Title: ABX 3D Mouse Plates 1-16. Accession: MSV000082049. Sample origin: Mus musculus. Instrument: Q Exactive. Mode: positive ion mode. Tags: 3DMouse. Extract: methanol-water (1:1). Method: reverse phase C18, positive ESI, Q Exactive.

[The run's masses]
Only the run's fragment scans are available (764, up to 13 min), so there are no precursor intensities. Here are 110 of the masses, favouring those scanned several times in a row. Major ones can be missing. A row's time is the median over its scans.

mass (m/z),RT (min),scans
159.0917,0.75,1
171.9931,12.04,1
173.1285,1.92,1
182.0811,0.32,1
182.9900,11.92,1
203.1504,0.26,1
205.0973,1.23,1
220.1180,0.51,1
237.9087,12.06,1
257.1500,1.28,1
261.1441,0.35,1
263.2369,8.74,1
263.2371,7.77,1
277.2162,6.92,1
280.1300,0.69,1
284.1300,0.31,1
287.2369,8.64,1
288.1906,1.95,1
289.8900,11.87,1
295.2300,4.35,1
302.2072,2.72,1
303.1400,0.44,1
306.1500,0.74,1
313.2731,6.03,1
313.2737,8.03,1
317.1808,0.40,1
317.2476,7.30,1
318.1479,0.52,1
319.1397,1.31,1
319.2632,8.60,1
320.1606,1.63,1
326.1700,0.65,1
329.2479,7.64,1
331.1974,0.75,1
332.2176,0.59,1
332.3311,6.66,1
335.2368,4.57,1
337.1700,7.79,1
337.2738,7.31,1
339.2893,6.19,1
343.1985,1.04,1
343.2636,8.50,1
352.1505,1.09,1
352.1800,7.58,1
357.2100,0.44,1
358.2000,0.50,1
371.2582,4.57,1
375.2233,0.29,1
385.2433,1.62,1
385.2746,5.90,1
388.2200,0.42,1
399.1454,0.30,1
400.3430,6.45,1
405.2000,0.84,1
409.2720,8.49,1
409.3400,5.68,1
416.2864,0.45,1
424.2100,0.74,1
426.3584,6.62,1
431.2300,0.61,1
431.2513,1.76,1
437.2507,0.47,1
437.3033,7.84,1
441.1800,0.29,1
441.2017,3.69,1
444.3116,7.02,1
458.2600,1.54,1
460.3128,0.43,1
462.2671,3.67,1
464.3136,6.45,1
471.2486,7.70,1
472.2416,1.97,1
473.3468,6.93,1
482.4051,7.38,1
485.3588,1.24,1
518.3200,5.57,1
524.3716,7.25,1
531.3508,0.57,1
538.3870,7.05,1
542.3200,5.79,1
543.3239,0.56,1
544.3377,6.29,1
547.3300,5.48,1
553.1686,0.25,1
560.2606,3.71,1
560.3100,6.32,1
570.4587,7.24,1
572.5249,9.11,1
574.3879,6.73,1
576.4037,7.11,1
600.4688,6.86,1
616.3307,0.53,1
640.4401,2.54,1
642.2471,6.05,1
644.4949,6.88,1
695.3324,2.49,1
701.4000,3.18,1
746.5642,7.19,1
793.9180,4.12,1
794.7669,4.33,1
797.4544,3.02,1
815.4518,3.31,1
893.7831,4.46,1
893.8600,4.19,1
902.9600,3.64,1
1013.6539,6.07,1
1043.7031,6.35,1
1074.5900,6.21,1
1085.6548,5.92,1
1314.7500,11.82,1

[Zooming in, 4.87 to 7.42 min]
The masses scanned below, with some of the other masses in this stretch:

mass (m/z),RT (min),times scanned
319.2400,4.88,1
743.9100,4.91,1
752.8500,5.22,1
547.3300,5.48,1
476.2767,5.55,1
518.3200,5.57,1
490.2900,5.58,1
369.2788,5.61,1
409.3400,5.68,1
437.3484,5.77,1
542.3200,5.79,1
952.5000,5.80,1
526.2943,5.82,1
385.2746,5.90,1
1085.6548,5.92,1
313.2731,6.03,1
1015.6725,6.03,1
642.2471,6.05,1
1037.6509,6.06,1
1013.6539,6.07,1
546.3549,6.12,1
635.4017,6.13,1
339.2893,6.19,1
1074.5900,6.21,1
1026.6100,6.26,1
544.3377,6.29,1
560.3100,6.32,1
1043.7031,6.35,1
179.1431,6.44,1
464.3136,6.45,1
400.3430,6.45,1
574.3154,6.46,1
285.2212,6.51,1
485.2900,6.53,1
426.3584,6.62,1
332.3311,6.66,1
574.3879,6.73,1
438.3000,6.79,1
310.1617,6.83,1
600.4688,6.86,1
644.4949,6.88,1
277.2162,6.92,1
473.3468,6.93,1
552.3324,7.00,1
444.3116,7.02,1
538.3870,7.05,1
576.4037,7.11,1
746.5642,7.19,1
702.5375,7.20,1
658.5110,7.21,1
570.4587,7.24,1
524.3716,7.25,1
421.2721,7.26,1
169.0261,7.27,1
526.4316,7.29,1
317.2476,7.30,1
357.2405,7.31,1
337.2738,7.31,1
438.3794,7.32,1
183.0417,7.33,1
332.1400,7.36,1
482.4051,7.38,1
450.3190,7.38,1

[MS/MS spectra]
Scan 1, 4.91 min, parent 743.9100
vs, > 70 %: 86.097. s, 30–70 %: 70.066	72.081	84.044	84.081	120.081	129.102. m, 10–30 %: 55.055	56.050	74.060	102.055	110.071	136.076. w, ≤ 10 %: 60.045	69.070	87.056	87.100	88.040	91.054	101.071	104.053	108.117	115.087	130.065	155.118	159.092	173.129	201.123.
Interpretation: Low-mass fragments fit 159.092 C10H11N2+, 136.076 C8H10NO+, 129.102 C6H13N2O+, 120.081 C8H10N+, 110.071 C5H8N3+, 102.055 C4H8NO2+, 86.097 C5H12N+, 84.081 C5H10N+, 84.044 C4H6NO+, 74.060 C3H8NO+, 72.081 C4H10N+, 70.066 C4H8N+, 69.070 C5H9+, 56.050 C3H6N+, 55.055 C4H7+. Often a marker: 136.076 (tyrosine immonium), 120.081 (phenylalanine immonium), 110.071 (histidine immonium); isomers are possible.

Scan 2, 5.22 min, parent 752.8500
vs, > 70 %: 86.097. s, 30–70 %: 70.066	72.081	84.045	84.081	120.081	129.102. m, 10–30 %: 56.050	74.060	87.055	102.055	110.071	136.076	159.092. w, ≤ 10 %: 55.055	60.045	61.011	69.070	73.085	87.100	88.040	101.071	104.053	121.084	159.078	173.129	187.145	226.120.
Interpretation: Low-mass fragments fit 159.092 C10H11N2+, 136.076 C8H10NO+, 129.102 C6H13N2O+, 120.081 C8H10N+, 110.071 C5H8N3+, 102.055 C4H8NO2+, 101.071 C4H9N2O+, 87.055 C3H7N2O+, 86.097 C5H12N+, 84.081 C5H10N+, 84.045 C4H6NO+, 74.060 C3H8NO+, 72.081 C4H10N+, 70.066 C4H8N+, 69.070 C5H9+, 56.050 C3H6N+, 55.055 C4H7+. Often a marker: 136.076 (tyrosine immonium), 120.081 (phenylalanine immonium), 86.097 (leucine or isoleucine immonium); isomers are possible.

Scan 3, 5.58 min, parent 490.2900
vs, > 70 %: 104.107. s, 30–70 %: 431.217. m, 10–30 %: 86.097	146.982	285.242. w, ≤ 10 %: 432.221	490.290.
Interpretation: LPC 14:0, C22H46NO7P, [M+Na]+ (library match).
Peaks:
490.290 C22H46NNaO7P+ (precursor)
431.217 C19H37NaO7P+ loss of C3H9N
285.242 C17H33O3+
146.982 C2H5NaO4P+
104.107 C5H14NO+
86.097 C5H12N+

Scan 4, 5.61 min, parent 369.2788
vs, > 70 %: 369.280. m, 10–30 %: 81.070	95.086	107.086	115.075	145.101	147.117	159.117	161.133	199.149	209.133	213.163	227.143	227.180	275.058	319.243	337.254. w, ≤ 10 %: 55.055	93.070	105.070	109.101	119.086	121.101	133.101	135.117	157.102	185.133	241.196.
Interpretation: Ion C25H37O2+, likely [M+H-2H2O]+ of C25H40O4; structure open. Confidence 0.83.
Peaks:
369.280 C25H37O2+ (precursor)
337.254 C24H33O+ loss of CH4O
319.243 C24H31+
241.196 C18H25+
227.180 C17H23+
227.143 C16H19O+
213.163 C16H21+
209.133 C16H17+
199.149 C15H19+
185.133 C14H17+
161.133 C12H17+
159.117 C12H15+
157.102 C12H13+
147.117 C11H15+
145.101 C11H13+
135.117 C10H15+
133.101 C10H13+
121.101 C9H13+
119.086 C9H11+
115.075 C6H11O2+
109.101 C8H13+
107.086 C8H11+
105.070 C8H9+
95.086 C7H11+
93.070 C7H9+
81.070 C6H9+
55.055 C4H7+

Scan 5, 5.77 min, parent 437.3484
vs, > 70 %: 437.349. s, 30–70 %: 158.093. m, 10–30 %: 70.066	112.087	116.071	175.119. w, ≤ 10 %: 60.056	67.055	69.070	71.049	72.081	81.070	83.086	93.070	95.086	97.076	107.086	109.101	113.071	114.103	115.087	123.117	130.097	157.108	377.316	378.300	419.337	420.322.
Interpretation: Ion C24H45N4O3+, likely [M+H]+ of C24H44N4O3; structure open. Confidence 0.99.
Peaks:
437.349 C24H45N4O3+ (precursor)
420.322 C24H42N3O3+ loss of NH3
378.300 C23H40NO3+ loss of CH5N3
377.316 C23H41N2O2+ loss of CH4N2O
175.119 C6H15N4O2+
158.093 C6H12N3O2+
157.108 C6H13N4O+
130.097 C5H12N3O+
116.071 C5H10NO2+
115.087 C5H11N2O+
114.103 C5H12N3+
113.071 C5H9N2O+
112.087 C5H10N3+
109.101 C8H13+
97.076 C5H9N2+
95.086 C7H11+
81.070 C6H9+
72.081 C4H10N+
70.066 C4H8N+
69.070 C5H9+
67.055 C5H7+

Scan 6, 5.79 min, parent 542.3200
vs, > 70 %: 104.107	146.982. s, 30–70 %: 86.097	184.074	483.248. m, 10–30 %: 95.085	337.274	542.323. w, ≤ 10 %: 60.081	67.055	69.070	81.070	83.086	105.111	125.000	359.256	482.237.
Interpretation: Ion C26H50NNaO7P+, likely [M+Na]+ of C26H50NO7P; structure open. Confidence 0.95. Likely class: Glycerophospholipids.
Peaks:
542.323 C26H50NNaO7P+ (precursor)
483.248 C23H41NaO7P+ loss of C3H9N
337.274 C21H37O3+
146.982 C2H5NaO4P+
104.107 C5H14NO+
95.085 C7H11+
86.097 C5H12N+
81.070 C6H9+
67.055 C5H7+

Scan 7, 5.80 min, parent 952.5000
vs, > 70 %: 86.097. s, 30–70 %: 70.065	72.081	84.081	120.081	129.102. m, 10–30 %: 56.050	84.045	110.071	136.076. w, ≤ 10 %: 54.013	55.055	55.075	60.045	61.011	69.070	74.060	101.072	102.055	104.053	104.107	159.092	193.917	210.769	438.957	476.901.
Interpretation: Low-mass fragments fit 159.092 C10H11N2+, 136.076 C8H10NO+, 129.102 C6H13N2O+, 120.081 C8H10N+, 110.071 C5H8N3+, 104.107 C5H14NO+, 102.055 C4H8NO2+, 101.072 C4H9N2O+, 86.097 C5H12N+, 84.081 C5H10N+, 84.045 C4H6NO+, 74.060 C3H8NO+, 72.081 C4H10N+, 70.065 C4H8N+, 69.070 C5H9+, 60.045 C2H6NO+, 56.050 C3H6N+. Often a marker: 120.081 (phenylalanine immonium), 110.071 (histidine immonium), 86.097 (leucine or isoleucine immonium); isomers are possible.

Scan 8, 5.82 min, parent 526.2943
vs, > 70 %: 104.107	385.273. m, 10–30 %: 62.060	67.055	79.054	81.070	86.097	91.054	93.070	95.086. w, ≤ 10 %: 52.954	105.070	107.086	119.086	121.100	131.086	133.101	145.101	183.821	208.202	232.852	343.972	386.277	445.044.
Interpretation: lysophosphatidylethanolamine; LPE 22:6; C27H44NO7P; [M+H]+. Double-bond position and branching are not determined.
Peaks:
385.273 C25H37O3+
145.101 C11H13+
133.101 C10H13+
131.086 C10H11+
119.086 C9H11+
107.086 C8H11+
105.070 C8H9+
95.086 C7H11+
93.070 C7H9+
91.054 C7H7+
81.070 C6H9+
79.054 C6H7+
67.055 C5H7+
62.060 C2H8NO+

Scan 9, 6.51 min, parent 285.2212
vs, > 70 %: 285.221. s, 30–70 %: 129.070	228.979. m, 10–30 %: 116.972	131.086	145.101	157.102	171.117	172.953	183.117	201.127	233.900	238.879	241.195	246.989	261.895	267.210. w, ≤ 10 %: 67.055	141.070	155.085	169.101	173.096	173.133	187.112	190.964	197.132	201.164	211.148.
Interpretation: Ion formula C20H29O+; adduct and structure open. A better scan would help confirm this. Confidence 0.97.
Possible structures for C20H28O [M+H]+ (probability):
CC1CC2=CC(=O)CCC2C2CCC3(C)CCC4CC43C12 10%
CC1C=C(C=C2C(=O)C3(C)CCC2C3(C)C)C=CC1(C)C 4%
other 86%
Peaks:
285.221 C20H29O+ (precursor)
267.210 C20H27+ loss of H2O
241.195 C18H25+ loss of C2H4O
211.148 C16H19+ loss of C4H10O
201.164 C15H21+ loss of C5H8O
201.127 C14H17O+ loss of C6H12
197.132 C15H17+ loss of C5H12O
187.112 C13H15O+ loss of C7H14
183.117 C14H15+
173.133 C13H17+
173.096 C12H13O+
171.117 C13H15+
169.101 C13H13+
157.102 C12H13+
155.085 C12H11+
145.101 C11H13+
141.070 C11H9+
131.086 C10H11+
129.070 C10H9+
67.055 C5H7+

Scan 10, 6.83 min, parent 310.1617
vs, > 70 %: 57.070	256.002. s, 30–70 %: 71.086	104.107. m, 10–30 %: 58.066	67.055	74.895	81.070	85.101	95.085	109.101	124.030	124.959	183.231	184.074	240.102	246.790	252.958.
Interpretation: Low-mass fragments fit 109.101 C8H13+, 104.107 C5H14NO+, 95.085 C7H11+, 85.101 C6H13+, 81.070 C6H9+, 71.086 C5H11+, 67.055 C5H7+, 58.066 C3H8N+, 57.070 C4H9+. Often a marker: 104.107 (choline); isomers are possible.

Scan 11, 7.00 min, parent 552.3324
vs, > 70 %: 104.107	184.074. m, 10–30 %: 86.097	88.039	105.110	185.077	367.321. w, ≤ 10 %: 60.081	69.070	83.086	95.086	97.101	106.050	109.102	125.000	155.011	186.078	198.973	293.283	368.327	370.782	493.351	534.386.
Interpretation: Tentatively the lipid LPS 20:1 (C26H50NO9P, [M+H]+). Confidence 0.60.
Peaks:
367.321 C23H43O3+
184.074 C5H15NO4P+
125.000 C2H6O4P+
106.050 C3H8NO3+
104.107 C5H14NO+
88.039 C3H6NO2+
86.097 C5H12N+
60.081 C3H10N+

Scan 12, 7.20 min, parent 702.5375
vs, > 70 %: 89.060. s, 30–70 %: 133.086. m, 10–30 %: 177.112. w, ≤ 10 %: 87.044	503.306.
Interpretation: Ion C35H76NO12+, likely [M+NH4]+ of C35H72O12; structure open. Confidence 0.87.
Possible structures for C35H72O12 [M+NH4]+ (probability):
CCCCCCCCCCCCCOCCOCCOCCOCCOCCOCCOCCOCCOCCOCCOCCO 46%
CC(C)CCCCCCCCCCOCCOCCOCCOCCOCCOCCOCCOCCOCCOCCOCCO 4%
other 50%
Peaks:
177.112 C8H17O4+
133.086 C6H13O3+
89.060 C4H9O2+
87.044 C4H7O2+

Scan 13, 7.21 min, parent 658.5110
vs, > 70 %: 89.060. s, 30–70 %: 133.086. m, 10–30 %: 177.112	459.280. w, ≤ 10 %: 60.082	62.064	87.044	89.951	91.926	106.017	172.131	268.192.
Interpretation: Ion C33H72NO11+, likely [M+NH4]+ of C33H68O11; structure open. Confidence 0.78.
Possible structures for C33H68O11 [M+NH4]+ (probability):
C13-Alcohol-10-ethoxylate, CCCCCCCCCCCCCOCCOCCOCCOCCOCCOCCOCCOCCOCCOCCO 23%
CCCCCCCCCCCC(C)OCCOCCOCCOCCOCCOCCOCCOCCOCCOCCO 20%
CC(C)CCCCCCCCCCOCCOCCOCCOCCOCCOCCOCCOCCOCCOCCO 5%
other 52%
Peaks:
459.280 C20H43O11+
177.112 C8H17O4+
133.086 C6H13O3+
89.060 C4H9O2+
87.044 C4H7O2+

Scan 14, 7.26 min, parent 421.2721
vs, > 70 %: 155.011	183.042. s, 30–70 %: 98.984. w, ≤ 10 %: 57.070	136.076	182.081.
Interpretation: Tentative composition C21H42O6P+. Confidence 0.58.
Peaks:
183.042 C5H12O5P+
155.011 C3H8O5P+
98.984 H4O4P+
57.070 C4H9+

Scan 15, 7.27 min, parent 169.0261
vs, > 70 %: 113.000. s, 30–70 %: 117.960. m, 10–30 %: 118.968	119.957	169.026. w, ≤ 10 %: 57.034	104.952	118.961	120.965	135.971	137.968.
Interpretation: Ion C4H10O5P+, likely [M+H]+ of C4H9O5P; structure open. A better scan would help confirm this. Confidence 0.84.
Possible structures for C4H9O5P [M+H]+ (probability):
methyl oxiran-2-ylmethyl hydrogen phosphate, COP(=O)(O)OCC1CO1 12%
COP1(=O)OCC(O)CO1 3%
other 85%
Peaks:
169.026 C4H10O5P+ (precursor)
113.000 CH6O4P+ loss of C3H4O
57.034 C3H5O+

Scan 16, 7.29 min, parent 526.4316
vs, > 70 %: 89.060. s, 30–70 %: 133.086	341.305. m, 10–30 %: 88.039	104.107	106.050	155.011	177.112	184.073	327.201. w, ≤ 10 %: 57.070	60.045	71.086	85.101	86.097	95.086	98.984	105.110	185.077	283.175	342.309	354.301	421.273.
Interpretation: Tentative composition C27H60NO8+. Confidence 0.80.
Peaks:
327.201 C14H31O8+
71.086 C5H11+
57.070 C4H9+

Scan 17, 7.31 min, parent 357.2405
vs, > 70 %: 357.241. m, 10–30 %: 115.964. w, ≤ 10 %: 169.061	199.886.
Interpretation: Tentative composition C21H34NaO3+. Another ion of the same compound would help confirm this.

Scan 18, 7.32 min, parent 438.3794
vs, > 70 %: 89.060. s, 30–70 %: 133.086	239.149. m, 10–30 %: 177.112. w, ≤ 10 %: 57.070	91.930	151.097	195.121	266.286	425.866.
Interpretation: Ion C23H52NO6+, likely [M+NH4]+ of C23H48O6; structure open. Confidence 0.89.
Possible structures for C23H48O6 [M+NH4]+ (probability):
2-[2-[2-[2-(2-tridecoxyethoxy)ethoxy]ethoxy]ethoxy]ethanol, CCCCCCCCCCCCCOCCOCCOCCOCCOCCO 20%
CCCCCCCCCCCC(C)OCCOCCOCCOCCOCCO (in silico) 11%
other 69%
Peaks:
239.149 C10H23O6+

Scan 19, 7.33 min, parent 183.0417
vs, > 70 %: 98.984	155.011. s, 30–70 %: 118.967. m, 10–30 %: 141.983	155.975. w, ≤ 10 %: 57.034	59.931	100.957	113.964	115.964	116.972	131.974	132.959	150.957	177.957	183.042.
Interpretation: Ion C5H12O5P+, likely [M+H]+ of C5H11O5P; structure open. Confidence 0.85.
Possible structures for C5H11O5P [M+H]+ (probability):
ethyl oxiran-2-ylmethyl hydrogen phosphate, CCOP(=O)(O)OCC1CO1 20%
CCOP1(=O)OCC(CO)O1 (in silico) 9%
CCOP1(=O)OCC(O)CO1 (in silico) 3%
other 68%
Peaks:
183.042 C5H12O5P+ (precursor)
155.011 C3H8O5P+ loss of C2H4
98.984 H4O4P+ loss of C5H8O
57.034 C3H5O+

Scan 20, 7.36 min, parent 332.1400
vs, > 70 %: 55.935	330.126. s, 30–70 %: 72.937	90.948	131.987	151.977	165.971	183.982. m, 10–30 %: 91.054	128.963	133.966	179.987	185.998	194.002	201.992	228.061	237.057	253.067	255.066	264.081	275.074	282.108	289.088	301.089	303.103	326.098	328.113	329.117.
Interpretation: Likely iron adduct ion: FeC14H27N3ONa+. Confidence 0.72.

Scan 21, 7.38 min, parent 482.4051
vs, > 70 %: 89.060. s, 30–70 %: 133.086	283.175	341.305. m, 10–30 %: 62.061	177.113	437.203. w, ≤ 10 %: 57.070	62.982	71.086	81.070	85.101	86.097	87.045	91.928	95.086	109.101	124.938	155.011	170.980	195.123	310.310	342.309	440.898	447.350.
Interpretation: Ion C25H56NO7+, likely [M+NH4]+ of C25H52O7; structure open. Confidence 0.83.
Peaks:
283.175 C12H27O7+
57.070 C4H9+

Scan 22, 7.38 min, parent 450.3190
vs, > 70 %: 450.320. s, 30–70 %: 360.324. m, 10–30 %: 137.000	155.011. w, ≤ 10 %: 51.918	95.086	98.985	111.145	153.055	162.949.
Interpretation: Tentative composition C24H45NNaO5+. A better scan would help confirm this. Confidence 0.72.
Peaks:
450.320 C24H45NNaO5+ (precursor)
360.324 C22H43NNaO+ loss of C2H2O4
153.055 C8H9O3+
95.086 C7H11+

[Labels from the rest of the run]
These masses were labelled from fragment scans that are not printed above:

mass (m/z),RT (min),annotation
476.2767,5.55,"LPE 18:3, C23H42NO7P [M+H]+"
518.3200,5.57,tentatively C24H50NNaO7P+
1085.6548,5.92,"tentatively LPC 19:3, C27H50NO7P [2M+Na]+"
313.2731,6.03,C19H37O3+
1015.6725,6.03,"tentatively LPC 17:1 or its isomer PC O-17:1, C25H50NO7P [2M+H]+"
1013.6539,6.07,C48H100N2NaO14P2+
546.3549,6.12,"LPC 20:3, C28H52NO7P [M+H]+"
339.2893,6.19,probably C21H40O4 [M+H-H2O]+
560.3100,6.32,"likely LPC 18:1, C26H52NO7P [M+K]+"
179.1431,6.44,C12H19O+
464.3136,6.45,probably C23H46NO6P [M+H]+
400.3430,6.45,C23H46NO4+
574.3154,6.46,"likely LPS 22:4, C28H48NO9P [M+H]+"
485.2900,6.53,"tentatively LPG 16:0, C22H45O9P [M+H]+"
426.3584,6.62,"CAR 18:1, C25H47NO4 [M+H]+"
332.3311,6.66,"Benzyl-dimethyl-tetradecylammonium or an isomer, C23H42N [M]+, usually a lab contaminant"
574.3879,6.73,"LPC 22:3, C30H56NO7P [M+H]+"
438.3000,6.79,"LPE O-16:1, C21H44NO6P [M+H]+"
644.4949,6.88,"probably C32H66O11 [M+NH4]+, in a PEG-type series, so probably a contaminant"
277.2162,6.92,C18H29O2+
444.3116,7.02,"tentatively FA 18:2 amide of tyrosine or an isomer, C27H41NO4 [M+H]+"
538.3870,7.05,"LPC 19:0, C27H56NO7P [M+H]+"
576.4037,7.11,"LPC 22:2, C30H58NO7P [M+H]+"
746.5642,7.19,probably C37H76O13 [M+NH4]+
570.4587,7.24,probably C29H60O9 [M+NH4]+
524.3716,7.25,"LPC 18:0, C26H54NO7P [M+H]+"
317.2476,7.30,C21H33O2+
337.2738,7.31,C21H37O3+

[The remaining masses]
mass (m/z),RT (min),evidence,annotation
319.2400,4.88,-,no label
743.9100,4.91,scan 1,no label
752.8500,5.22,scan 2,no label
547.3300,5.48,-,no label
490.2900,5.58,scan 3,"putatively LPC 14:0, C22H46NO7P [M+Na]+"
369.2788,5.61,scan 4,probably C25H40O4 [M+H-2H2O]+
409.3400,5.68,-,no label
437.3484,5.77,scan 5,probably C24H44N4O3 [M+H]+
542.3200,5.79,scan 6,probably C26H50NO7P [M+Na]+
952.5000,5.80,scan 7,no label
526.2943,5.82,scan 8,"LPE 22:6, C27H44NO7P [M+H]+"
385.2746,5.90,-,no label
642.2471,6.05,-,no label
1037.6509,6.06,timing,probably [2M+Na]+ of the molecule that gives 1015.6725 (tentatively LPC 17:1 or its isomer PC O-17:1)
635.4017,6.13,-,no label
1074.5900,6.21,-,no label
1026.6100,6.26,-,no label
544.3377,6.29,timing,probably [M+Na]+ of the molecule that gives 560.3100 (likely LPC 18:1)
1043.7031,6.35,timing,probably [2M+H]+ of the molecule that gives 560.3100 (likely LPC 18:1)
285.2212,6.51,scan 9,probably C20H29O+
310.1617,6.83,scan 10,no label
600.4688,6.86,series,"probably a PEG-type polymer or detergent, in a series with steps of C2H4O"
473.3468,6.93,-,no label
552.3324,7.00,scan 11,"tentatively LPS 20:1, C26H50NO9P [M+H]+"
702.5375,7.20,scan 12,probably C35H72O12 [M+NH4]+
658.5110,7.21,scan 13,probably C33H68O11 [M+NH4]+
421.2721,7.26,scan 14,tentatively C21H42O6P+
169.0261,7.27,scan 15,probably C4H9O5P [M+H]+
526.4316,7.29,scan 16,tentatively C27H60NO8+
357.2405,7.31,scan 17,tentatively C21H34NaO3+
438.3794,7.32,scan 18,probably C23H48O6 [M+NH4]+
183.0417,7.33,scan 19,probably C5H11O5P [M+H]+
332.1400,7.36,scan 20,probably an iron adduct ion
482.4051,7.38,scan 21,probably C25H52O7 [M+NH4]+
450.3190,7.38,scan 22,tentatively C24H45NNaO5+

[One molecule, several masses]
- At 6.03 min, 2 masses probably come from one molecule, tentatively LPC 17:1 or its isomer PC O-17:1 (C25H50NO7P): 1015.6725 [2M+H]+ and 1037.6509 [2M+Na]+.
- At 6.32 min, 3 masses probably come from one molecule, likely LPC 18:1 (C26H52NO7P): 560.3100 [M+K]+, 544.3377 [M+Na]+ and 1043.7031 [2M+H]+.